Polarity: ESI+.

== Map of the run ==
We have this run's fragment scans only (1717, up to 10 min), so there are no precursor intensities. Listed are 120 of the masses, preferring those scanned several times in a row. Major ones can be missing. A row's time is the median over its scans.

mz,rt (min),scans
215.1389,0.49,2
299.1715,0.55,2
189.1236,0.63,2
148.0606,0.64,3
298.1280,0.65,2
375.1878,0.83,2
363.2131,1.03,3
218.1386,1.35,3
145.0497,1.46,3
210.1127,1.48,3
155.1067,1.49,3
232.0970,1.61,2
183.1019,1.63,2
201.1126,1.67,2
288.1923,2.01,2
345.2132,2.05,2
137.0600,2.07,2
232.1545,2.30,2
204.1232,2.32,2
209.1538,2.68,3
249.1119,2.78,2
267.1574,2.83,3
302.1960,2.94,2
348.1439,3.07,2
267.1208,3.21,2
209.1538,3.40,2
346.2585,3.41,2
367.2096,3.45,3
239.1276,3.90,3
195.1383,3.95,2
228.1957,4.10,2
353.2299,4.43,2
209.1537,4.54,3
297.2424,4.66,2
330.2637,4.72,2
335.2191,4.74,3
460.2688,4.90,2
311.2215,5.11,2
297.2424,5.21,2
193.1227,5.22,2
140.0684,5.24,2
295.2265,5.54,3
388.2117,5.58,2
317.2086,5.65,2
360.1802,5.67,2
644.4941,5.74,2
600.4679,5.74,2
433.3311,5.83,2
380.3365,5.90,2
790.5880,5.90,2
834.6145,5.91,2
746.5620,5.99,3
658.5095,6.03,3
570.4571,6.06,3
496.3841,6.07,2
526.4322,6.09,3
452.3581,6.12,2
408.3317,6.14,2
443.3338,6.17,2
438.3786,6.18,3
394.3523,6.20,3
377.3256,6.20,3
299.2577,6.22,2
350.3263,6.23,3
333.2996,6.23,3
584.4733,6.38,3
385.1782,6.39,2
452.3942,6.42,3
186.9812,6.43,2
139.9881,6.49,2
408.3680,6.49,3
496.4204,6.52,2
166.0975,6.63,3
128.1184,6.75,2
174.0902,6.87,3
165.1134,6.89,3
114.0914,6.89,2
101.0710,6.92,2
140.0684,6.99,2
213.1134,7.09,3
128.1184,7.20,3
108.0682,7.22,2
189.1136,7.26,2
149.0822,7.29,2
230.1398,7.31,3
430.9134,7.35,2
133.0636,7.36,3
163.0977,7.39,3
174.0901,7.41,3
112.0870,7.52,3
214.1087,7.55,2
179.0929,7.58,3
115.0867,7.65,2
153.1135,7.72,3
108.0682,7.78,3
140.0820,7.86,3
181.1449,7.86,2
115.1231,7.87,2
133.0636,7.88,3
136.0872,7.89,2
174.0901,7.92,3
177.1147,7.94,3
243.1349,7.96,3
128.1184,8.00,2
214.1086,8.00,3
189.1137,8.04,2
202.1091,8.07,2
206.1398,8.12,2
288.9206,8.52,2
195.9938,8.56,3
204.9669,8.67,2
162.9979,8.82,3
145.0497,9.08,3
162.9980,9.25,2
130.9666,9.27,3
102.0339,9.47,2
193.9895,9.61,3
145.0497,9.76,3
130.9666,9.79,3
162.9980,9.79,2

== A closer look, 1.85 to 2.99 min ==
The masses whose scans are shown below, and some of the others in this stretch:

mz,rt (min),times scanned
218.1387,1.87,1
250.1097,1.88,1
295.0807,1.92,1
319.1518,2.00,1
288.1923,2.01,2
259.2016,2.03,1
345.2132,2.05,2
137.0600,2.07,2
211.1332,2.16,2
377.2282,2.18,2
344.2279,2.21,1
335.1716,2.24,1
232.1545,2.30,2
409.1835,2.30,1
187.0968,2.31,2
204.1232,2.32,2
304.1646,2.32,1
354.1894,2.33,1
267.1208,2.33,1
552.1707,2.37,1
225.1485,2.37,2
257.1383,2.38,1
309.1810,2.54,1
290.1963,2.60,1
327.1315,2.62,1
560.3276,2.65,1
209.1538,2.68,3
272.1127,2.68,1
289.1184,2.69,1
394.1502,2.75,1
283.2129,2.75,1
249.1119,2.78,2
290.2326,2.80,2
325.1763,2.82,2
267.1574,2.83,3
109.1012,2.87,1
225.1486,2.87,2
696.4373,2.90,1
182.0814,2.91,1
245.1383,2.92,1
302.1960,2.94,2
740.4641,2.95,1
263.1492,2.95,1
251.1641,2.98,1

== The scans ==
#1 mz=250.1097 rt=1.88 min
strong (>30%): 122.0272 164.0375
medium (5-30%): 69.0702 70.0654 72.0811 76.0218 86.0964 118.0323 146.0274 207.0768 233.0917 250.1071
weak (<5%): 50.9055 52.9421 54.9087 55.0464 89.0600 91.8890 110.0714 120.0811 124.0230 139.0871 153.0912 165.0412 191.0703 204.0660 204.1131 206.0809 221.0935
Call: Likely formula C10H19NO4S ([M+H]+, ion C10H20NO4S+). Class: Carboxylic acids and derivatives.
Possible structures for C10H19NO4S [M+H]+ (probability):
N-acetylfelinine*, CC(=O)NC(CSC(C)(C)CCO)C(=O)O, p=17%
CC(=O)NC(CSCCC(C)(C)O)C(=O)O, p=4%
other, p=79%
Assigned peaks:
69.0702 C5H9+ loss of C5H11NO4S
70.0654 C4H8N+ loss of C6H12O4S
72.0811 C4H10N+ loss of C6H10O4S
76.0218 C2H6NS+ loss of C8H14O4
86.0964 C5H12N+ loss of C5H8O4S
118.0323 C4H8NOS+ loss of C6H12O3
122.0272 C3H8NO2S+ loss of C7H12O2
146.0274 C5H8NO2S+ loss of C5H12O2
164.0375 C5H10NO3S+ loss of C5H10O

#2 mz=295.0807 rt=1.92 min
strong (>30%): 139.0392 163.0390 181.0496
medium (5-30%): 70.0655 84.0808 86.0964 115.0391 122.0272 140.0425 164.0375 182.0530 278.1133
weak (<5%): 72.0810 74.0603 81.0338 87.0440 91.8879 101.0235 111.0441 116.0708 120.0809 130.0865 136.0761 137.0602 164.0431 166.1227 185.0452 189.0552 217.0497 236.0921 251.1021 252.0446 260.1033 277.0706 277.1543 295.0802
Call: Best ion formula, uncertain: C14H15O7+.
Assigned peaks:
111.0441 C6H7O2+ loss of C8H8O5
115.0391 C5H7O3+ loss of C9H8O4
139.0392 C7H7O3+ loss of C7H8O4
163.0390 C9H7O3+ loss of C5H8O4
181.0496 C9H9O4+ loss of C5H6O3
277.0706 C14H13O6+ loss of H2O
295.0802 precursor

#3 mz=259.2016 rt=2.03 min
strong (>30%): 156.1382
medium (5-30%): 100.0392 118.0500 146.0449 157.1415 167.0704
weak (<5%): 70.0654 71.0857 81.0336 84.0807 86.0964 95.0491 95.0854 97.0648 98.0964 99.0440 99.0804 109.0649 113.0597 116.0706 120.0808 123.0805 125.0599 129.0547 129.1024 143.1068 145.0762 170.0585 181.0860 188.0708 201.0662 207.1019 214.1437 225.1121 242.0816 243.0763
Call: Best ion formula, uncertain: C13H27N2O3+.
Possible structures for C13H26N2O3 [M+H]+ (probability):
2-[3-(hexanoylamino)propyl-dimethylazaniumyl]acetate, CCCCCC(=O)NCCC[N+](C)(C)CC(=O)[O-], p=44%
other, p=56%
Assigned peaks:
70.0654 C4H8N+ loss of C9H19NO3
100.0392 C4H6NO2+ loss of C9H21NO
118.0500 C4H8NO3+ loss of C9H19N
156.1382 C9H18NO+ loss of C4H9NO2

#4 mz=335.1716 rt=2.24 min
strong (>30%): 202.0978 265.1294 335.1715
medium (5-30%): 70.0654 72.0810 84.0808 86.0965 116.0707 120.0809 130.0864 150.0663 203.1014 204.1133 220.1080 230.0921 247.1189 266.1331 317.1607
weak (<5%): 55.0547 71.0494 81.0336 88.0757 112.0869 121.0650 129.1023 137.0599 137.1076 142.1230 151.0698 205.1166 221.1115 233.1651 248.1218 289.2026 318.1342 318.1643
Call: Formula only (level 4): C16H22N4O4, [M+H]+.
Assigned peaks:
70.0654 C4H8N+
71.0494 C4H7O+
72.0810 C4H10N+
84.0808 C5H10N+
86.0965 C5H12N+
112.0869 C5H10N3+
116.0707 C5H10NO2+
120.0809 C8H10N+
129.1023 C6H13N2O+
130.0864 C6H12NO2+
137.1076 C8H13N2+ loss of C8H10N2O4
142.1230 C8H16NO+ loss of C8H7N3O3
150.0663 C7H8N3O+ loss of C9H15NO3
202.0978 C11H12N3O+ loss of C5H11NO3
204.1133 C11H14N3O+ loss of C5H9NO3
220.1080 C11H14N3O2+ loss of C5H9NO2
230.0921 C12H12N3O2+ loss of C4H11NO2
233.1651 C14H21N2O+ loss of C2H2N2O3
247.1189 C12H15N4O2+ loss of C4H8O2
265.1294 C12H17N4O3+ loss of C4H6O
317.1607 C16H21N4O3+ loss of H2O
335.1715 precursor

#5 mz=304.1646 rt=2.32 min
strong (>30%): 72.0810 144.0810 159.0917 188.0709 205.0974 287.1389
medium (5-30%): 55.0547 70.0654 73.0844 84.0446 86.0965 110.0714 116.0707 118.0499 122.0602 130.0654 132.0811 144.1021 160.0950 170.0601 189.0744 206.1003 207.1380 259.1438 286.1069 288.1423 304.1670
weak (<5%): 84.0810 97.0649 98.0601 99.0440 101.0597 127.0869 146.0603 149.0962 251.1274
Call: Formula C16H21N3O3, ion [M+H]+. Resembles Val-trp (CC(C)C(N)C(=O)NC(Cc1c[nH]c2ccccc12)C(=O)O) but not peak for peak; possibly an isomer. (Organic acids and derivatives > Carboxylic acids and derivatives).
Assigned peaks:
55.0547 C4H7+
70.0654 C4H8N+
72.0810 C4H10N+
84.0446 C4H6NO+
84.0810 C5H10N+
86.0965 C5H12N+
110.0714 C5H8N3+ loss of C11H14O3
116.0707 C5H10NO2+ loss of C11H12N2O
127.0869 C6H11N2O+ loss of C10H11NO2
130.0654 C9H8N+ loss of C7H14N2O3
132.0811 C9H10N+ loss of C7H12N2O3
144.0810 C10H10N+ loss of C6H12N2O3
144.1021 C7H14NO2+ loss of C9H8N2O
146.0603 C9H8NO+ loss of C7H14N2O2
159.0917 C10H11N2+ loss of C6H11NO3
170.0601 C11H8NO+ loss of C5H14N2O2
188.0709 C11H10NO2+ loss of C5H12N2O
205.0974 C11H13N2O2+ loss of C5H9NO
287.1389 C16H19N2O3+ loss of NH3
304.1670 precursor

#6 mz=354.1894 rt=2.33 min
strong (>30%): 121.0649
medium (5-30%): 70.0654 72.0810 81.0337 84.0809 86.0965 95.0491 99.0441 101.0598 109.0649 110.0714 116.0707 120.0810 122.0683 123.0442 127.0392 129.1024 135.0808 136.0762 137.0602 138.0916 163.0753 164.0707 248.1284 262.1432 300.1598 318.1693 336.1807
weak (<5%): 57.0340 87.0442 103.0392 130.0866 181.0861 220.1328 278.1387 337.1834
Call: Likely formula C18H27NO6 ([M+H]+, ion C18H28NO6+). Class: Phenols.
Assigned peaks:
57.0340 C3H5O+
70.0654 C4H8N+
72.0810 C4H10N+
81.0337 C5H5O+
84.0809 C5H10N+
86.0965 C5H12N+
87.0442 C4H7O2+
95.0491 C6H7O+
99.0441 C5H7O2+
101.0598 C5H9O2+
103.0392 C4H7O3+
109.0649 C7H9O+
116.0707 C5H10NO2+
120.0810 C8H10N+
121.0649 C8H9O+
123.0442 C7H7O2+
127.0392 C6H7O3+
135.0808 C9H11O+
136.0762 C8H10NO+
137.0602 C8H9O2+
138.0916 C8H12NO+
163.0753 C10H11O2+ loss of C8H17NO4
164.0707 C9H10NO2+ loss of C9H18O4
181.0861 C10H13O3+ loss of C8H15NO3
220.1328 C13H18NO2+ loss of C5H10O4
248.1284 C14H18NO3+ loss of C4H10O3
262.1432 C15H20NO3+ loss of C3H8O3
300.1598 C18H22NO3+ loss of 3 H2O
318.1693 C18H24NO4+ loss of 2 H2O
336.1807 C18H26NO5+ loss of H2O

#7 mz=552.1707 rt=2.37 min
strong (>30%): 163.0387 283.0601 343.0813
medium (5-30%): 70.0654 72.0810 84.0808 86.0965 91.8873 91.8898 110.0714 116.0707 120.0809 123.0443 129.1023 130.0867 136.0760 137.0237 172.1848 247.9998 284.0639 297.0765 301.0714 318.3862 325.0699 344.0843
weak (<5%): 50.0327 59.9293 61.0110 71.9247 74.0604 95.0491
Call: Best ion formula, uncertain: C25H30NO13+.
Assigned peaks:
95.0491 C6H7O+
123.0443 C7H7O2+
137.0237 C7H5O3+
163.0387 C9H7O3+
283.0601 C16H11O5+
297.0765 C17H13O5+
301.0714 C16H13O6+
325.0699 C18H13O6+
343.0813 C18H15O7+

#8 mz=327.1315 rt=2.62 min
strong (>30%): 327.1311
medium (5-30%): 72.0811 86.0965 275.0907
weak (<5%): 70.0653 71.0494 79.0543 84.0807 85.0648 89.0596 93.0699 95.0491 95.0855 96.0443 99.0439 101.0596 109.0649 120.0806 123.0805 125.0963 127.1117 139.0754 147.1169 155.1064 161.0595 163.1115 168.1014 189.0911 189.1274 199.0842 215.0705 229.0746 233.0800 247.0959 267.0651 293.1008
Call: Likely formula C16H20N2O4 ([M+Na]+, ion C16H20N2NaO4+). Class: Indoles and derivatives. Another ion of the same compound would help confirm this.
Assigned peaks:
70.0653 C4H8N+
71.0494 C4H7O+
72.0811 C4H10N+
79.0543 C6H7+
84.0807 C5H10N+
85.0648 C5H9O+
86.0965 C5H12N+
93.0699 C7H9+
95.0491 C6H7O+
95.0855 C7H11+
96.0443 C5H6NO+
99.0439 C5H7O2+
101.0596 C5H9O2+
109.0649 C7H9O+
120.0806 C8H10N+
123.0805 C8H11O+
125.0963 C8H13O+
127.1117 C8H15O+
139.0754 C8H11O2+ loss of C8H9N2NaO2
147.1169 C11H15+ loss of C5H5N2NaO4
155.1064 C9H15O2+ loss of C7H5N2NaO2
161.0595 C10H9O2+ loss of C6H11N2NaO2
163.1115 C11H15O+ loss of C5H5N2NaO3
168.1014 C9H14NO2+ loss of C7H6NNaO2
189.0911 C12H13O2+ loss of C4H7N2NaO2
189.1274 C13H17O+ loss of C3H3N2NaO3
199.0842 C10H12N2NaO+ loss of C6H8O3
215.0705 C13H11O3+ loss of C3H9N2NaO
247.0959 C14H15O4+ loss of C2H5N2Na
327.1311 precursor

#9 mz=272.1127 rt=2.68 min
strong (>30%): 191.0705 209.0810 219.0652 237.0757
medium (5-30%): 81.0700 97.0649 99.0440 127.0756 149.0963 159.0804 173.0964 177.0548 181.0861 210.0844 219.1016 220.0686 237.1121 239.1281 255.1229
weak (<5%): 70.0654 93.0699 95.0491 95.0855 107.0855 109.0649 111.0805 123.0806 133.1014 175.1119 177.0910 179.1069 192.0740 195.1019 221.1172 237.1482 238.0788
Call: Likely formula C12H14O6 ([M+NH4]+, ion C12H18NO6+).
Assigned peaks:
81.0700 C6H9+ loss of C6H9NO6
93.0699 C7H9+ loss of C5H9NO6
95.0491 C6H7O+ loss of C6H11NO5
95.0855 C7H11+ loss of C5H7NO6
97.0649 C6H9O+ loss of C6H9NO5
99.0440 C5H7O2+ loss of C7H11NO4
107.0855 C8H11+ loss of C4H7NO6
109.0649 C7H9O+ loss of C5H9NO5
111.0805 C7H11O+ loss of C5H7NO5
127.0756 C7H11O2+ loss of C5H7NO4
133.1014 C10H13+ loss of C2H5NO6
149.0963 C10H13O+ loss of C2H5NO5
159.0804 C11H11O+
177.0548 C10H9O3+
177.0910 C11H13O2+ loss of CH5NO4
179.1069 C11H15O2+ loss of CH3NO4
181.0861 C10H13O3+ loss of C2H5NO3
191.0705 C11H11O3+
195.1019 C11H15O3+ loss of CH3NO3
209.0810 C11H13O4+ loss of CH5NO2
219.0652 C12H11O4+ loss of 2 H2O + NH3
237.0757 C12H13O5+ loss of H2O + NH3

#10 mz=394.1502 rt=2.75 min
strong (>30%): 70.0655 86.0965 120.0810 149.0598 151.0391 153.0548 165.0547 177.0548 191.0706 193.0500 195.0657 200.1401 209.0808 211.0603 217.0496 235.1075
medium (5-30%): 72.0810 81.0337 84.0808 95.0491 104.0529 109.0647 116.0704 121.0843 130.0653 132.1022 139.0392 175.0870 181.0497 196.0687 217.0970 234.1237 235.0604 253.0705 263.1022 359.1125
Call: The ion is C19H24NO8+.
Assigned peaks:
81.0337 C5H5O+
95.0491 C6H7O+
109.0647 C7H9O+
139.0392 C7H7O3+
149.0598 C9H9O2+
151.0391 C8H7O3+
153.0548 C8H9O3+
165.0547 C9H9O3+
177.0548 C10H9O3+
181.0497 C9H9O4+
191.0706 C11H11O3+
193.0500 C10H9O4+
195.0657 C10H11O4+ loss of C9H13NO4
209.0808 C11H13O4+ loss of C8H11NO4
211.0603 C10H11O5+ loss of C9H13NO3
217.0496 C12H9O4+ loss of C7H15NO4
235.0604 C12H11O5+ loss of C7H13NO3
253.0705 C12H13O6+ loss of C7H11NO2
359.1125 C19H19O7+ loss of H2O + NH3

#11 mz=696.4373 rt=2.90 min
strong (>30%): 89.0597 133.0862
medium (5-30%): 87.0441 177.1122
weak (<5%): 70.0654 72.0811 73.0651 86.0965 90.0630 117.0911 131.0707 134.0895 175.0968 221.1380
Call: Likely HO-PEG15-OH, OCCOCCOCCOCCOCCOCCOCCOCCOCCOCCOCCOCCOCCOCCOCCO (C30H62O16, [M+NH4]+). Class: Organooxygen compounds.
Possible structures for C30H62O16 [M+NH4]+ (probability):
HO-PEG15-OH, OCCOCCOCCOCCOCCOCCOCCOCCOCCOCCOCCOCCOCCOCCOCCO, p=89%
other, p=11%
Assigned peaks:
87.0441 C4H7O2+
89.0597 C4H9O2+ from *CCOCCO
133.0862 C6H13O3+ from *CCOCCOCCO
177.1122 C8H17O4+ from *CCOCCOCCOCCO

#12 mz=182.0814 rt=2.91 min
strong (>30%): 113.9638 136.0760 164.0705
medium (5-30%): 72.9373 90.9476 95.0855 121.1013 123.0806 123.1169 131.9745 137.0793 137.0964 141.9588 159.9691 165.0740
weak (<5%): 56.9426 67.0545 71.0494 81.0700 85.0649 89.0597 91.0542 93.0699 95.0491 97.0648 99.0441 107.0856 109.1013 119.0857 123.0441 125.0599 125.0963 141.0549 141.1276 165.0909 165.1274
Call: Likely formula C9H11NO3 ([M+H]+, ion C9H12NO3+). Some main peaks are unassigned, so the spectrum may be mixed.

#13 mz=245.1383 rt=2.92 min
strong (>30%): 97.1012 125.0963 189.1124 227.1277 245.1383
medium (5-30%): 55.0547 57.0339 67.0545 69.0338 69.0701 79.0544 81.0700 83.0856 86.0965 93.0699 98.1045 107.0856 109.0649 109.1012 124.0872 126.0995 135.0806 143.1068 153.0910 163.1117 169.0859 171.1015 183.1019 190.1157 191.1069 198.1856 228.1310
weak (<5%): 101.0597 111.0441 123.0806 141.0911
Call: Mass differences fit H2O to 227.1277, C6H10O5 to 83.0856. Small ions: 171.1015 C9H15O3+, 143.1068 C8H15O2+, 125.0963 C8H13O+, 124.0872 C6H10N3+, 109.1012 C8H13+, 109.0649 C7H9O+, 107.0856 C8H11+, 97.1012 C7H13+, 93.0699 C7H9+, 86.0965 C5H12N+, 83.0856 C6H11+, 81.0700 C6H9+, 79.0544 C6H7+, 69.0701 C5H9+, 69.0338 C4H5O+, 67.0545 C5H7+, 57.0339 C3H5O+, 55.0547 C4H7+.

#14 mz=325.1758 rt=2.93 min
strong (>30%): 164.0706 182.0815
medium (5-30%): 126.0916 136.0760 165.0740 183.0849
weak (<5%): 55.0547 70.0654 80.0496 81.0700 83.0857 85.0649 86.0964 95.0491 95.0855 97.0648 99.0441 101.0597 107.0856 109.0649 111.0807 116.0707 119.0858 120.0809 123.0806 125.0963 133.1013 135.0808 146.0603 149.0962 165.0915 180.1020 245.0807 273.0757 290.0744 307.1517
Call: Best ion formula, uncertain: C16H25N2O5+. Another ion of the same compound would help confirm this.
Assigned peaks:
126.0916 C7H12NO+ loss of C9H13NO4
136.0760 C8H10NO+ loss of C8H15NO4
164.0706 C9H10NO2+ loss of C7H15NO3
182.0815 C9H12NO3+ loss of C7H13NO2

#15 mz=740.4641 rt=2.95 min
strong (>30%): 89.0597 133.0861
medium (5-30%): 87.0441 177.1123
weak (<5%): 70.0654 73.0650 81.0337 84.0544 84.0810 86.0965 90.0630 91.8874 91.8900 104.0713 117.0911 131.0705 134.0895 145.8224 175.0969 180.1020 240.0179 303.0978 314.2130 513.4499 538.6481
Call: Likely HO-PEG16-OH, OCCOCCOCCOCCOCCOCCOCCOCCOCCOCCOCCOCCOCCOCCOCCOCCO (C32H66O17, [M+NH4]+). Class: Organooxygen compounds.
Possible structures for C32H66O17 [M+NH4]+ (probability):
HO-PEG16-OH, OCCOCCOCCOCCOCCOCCOCCOCCOCCOCCOCCOCCOCCOCCOCCOCCO, p=83%
other, p=17%
Assigned peaks:
87.0441 C4H7O2+
89.0597 C4H9O2+ from *CCOCCO
131.0705 C6H11O3+
133.0861 C6H13O3+ from *CCOCCOCCO
177.1123 C8H17O4+ from *CCOCCOCCOCCO

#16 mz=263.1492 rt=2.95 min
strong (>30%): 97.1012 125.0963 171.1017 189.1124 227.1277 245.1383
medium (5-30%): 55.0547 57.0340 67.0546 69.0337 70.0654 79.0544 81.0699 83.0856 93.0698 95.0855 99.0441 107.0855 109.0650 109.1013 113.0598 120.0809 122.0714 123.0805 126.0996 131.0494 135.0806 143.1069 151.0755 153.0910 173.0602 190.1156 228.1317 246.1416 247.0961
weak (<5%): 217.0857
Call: Level 3: C12H22O6 | [M+H]+ | MG 9:1;O2 or isomer.
Assigned peaks:
55.0547 C4H7+
57.0340 C3H5O+
67.0546 C5H7+ loss of C7H16O6
69.0337 C4H5O+ loss of C8H18O5
79.0544 C6H7+
81.0699 C6H9+ loss of C6H14O6
83.0856 C6H11+ loss of C6H12O6
93.0698 C7H9+
95.0855 C7H11+ loss of C5H12O6
97.1012 C7H13+ loss of C5H10O6
107.0855 C8H11+
109.1013 C8H13+ loss of C4H10O6
125.0963 C8H13O+ loss of C4H10O5
135.0806 C9H11O+
143.1069 C8H15O2+ loss of C4H8O4
153.0910 C9H13O2+
171.1017 C9H15O3+ loss of C3H8O3
189.1124 C9H17O4+ loss of C3H6O2
227.1277 C12H19O4+ loss of 2 H2O
245.1383 C12H21O5+ loss of H2O

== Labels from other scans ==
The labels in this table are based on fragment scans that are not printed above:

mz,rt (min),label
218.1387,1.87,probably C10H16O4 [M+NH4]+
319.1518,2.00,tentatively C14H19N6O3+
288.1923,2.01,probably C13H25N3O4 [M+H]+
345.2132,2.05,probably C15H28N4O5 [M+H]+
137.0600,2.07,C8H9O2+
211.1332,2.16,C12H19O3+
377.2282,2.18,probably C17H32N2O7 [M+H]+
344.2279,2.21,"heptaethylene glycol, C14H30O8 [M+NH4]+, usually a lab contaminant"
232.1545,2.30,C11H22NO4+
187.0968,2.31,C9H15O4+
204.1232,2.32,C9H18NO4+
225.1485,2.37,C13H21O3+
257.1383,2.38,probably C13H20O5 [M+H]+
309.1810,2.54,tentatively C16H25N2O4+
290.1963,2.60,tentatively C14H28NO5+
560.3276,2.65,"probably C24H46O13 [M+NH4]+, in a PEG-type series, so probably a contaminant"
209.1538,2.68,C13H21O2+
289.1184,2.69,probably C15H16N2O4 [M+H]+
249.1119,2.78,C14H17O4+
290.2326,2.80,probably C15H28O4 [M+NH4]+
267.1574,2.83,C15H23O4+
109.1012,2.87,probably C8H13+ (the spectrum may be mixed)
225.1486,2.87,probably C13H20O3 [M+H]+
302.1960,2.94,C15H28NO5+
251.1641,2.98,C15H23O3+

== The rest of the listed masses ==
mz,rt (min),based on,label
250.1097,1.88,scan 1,probably C10H19NO4S [M+H]+
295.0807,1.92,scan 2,tentatively C14H15O7+
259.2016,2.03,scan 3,tentatively C13H27N2O3+
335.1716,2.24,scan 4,probably C16H22N4O4 [M+H]+
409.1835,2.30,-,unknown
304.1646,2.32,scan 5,"tentatively Val-trp or an isomer, C16H21N3O3 [M+H]+"
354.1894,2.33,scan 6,probably C18H27NO6 [M+H]+
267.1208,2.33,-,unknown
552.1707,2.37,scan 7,tentatively C25H30NO13+
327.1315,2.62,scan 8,probably C16H20N2O4 [M+Na]+
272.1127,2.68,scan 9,probably C12H14O6 [M+NH4]+
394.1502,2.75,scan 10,C19H24NO8+
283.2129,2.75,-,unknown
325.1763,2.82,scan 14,tentatively C16H25N2O5+
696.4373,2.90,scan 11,"likely HO-PEG15-OH, C30H62O16 [M+NH4]+, usually a lab contaminant"
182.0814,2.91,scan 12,probably C9H11NO3 [M+H]+ (the spectrum may be mixed)
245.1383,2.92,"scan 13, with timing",probably [M+H-H2O]+ of the molecule that gives 263.1492 (tentatively MG 9:1;O2 or an isomer)
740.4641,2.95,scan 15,"likely HO-PEG16-OH, C32H66O17 [M+NH4]+, usually a lab contaminant"
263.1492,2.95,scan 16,"tentatively MG 9:1;O2 or an isomer, C12H22O6 [M+H]+"

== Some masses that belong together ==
- At 2.95 min, 2 masses probably come from one molecule, tentatively MG 9:1;O2 or an isomer (C12H22O6): 263.1492 [M+H]+ and 245.1383 [M+H-H2O]+.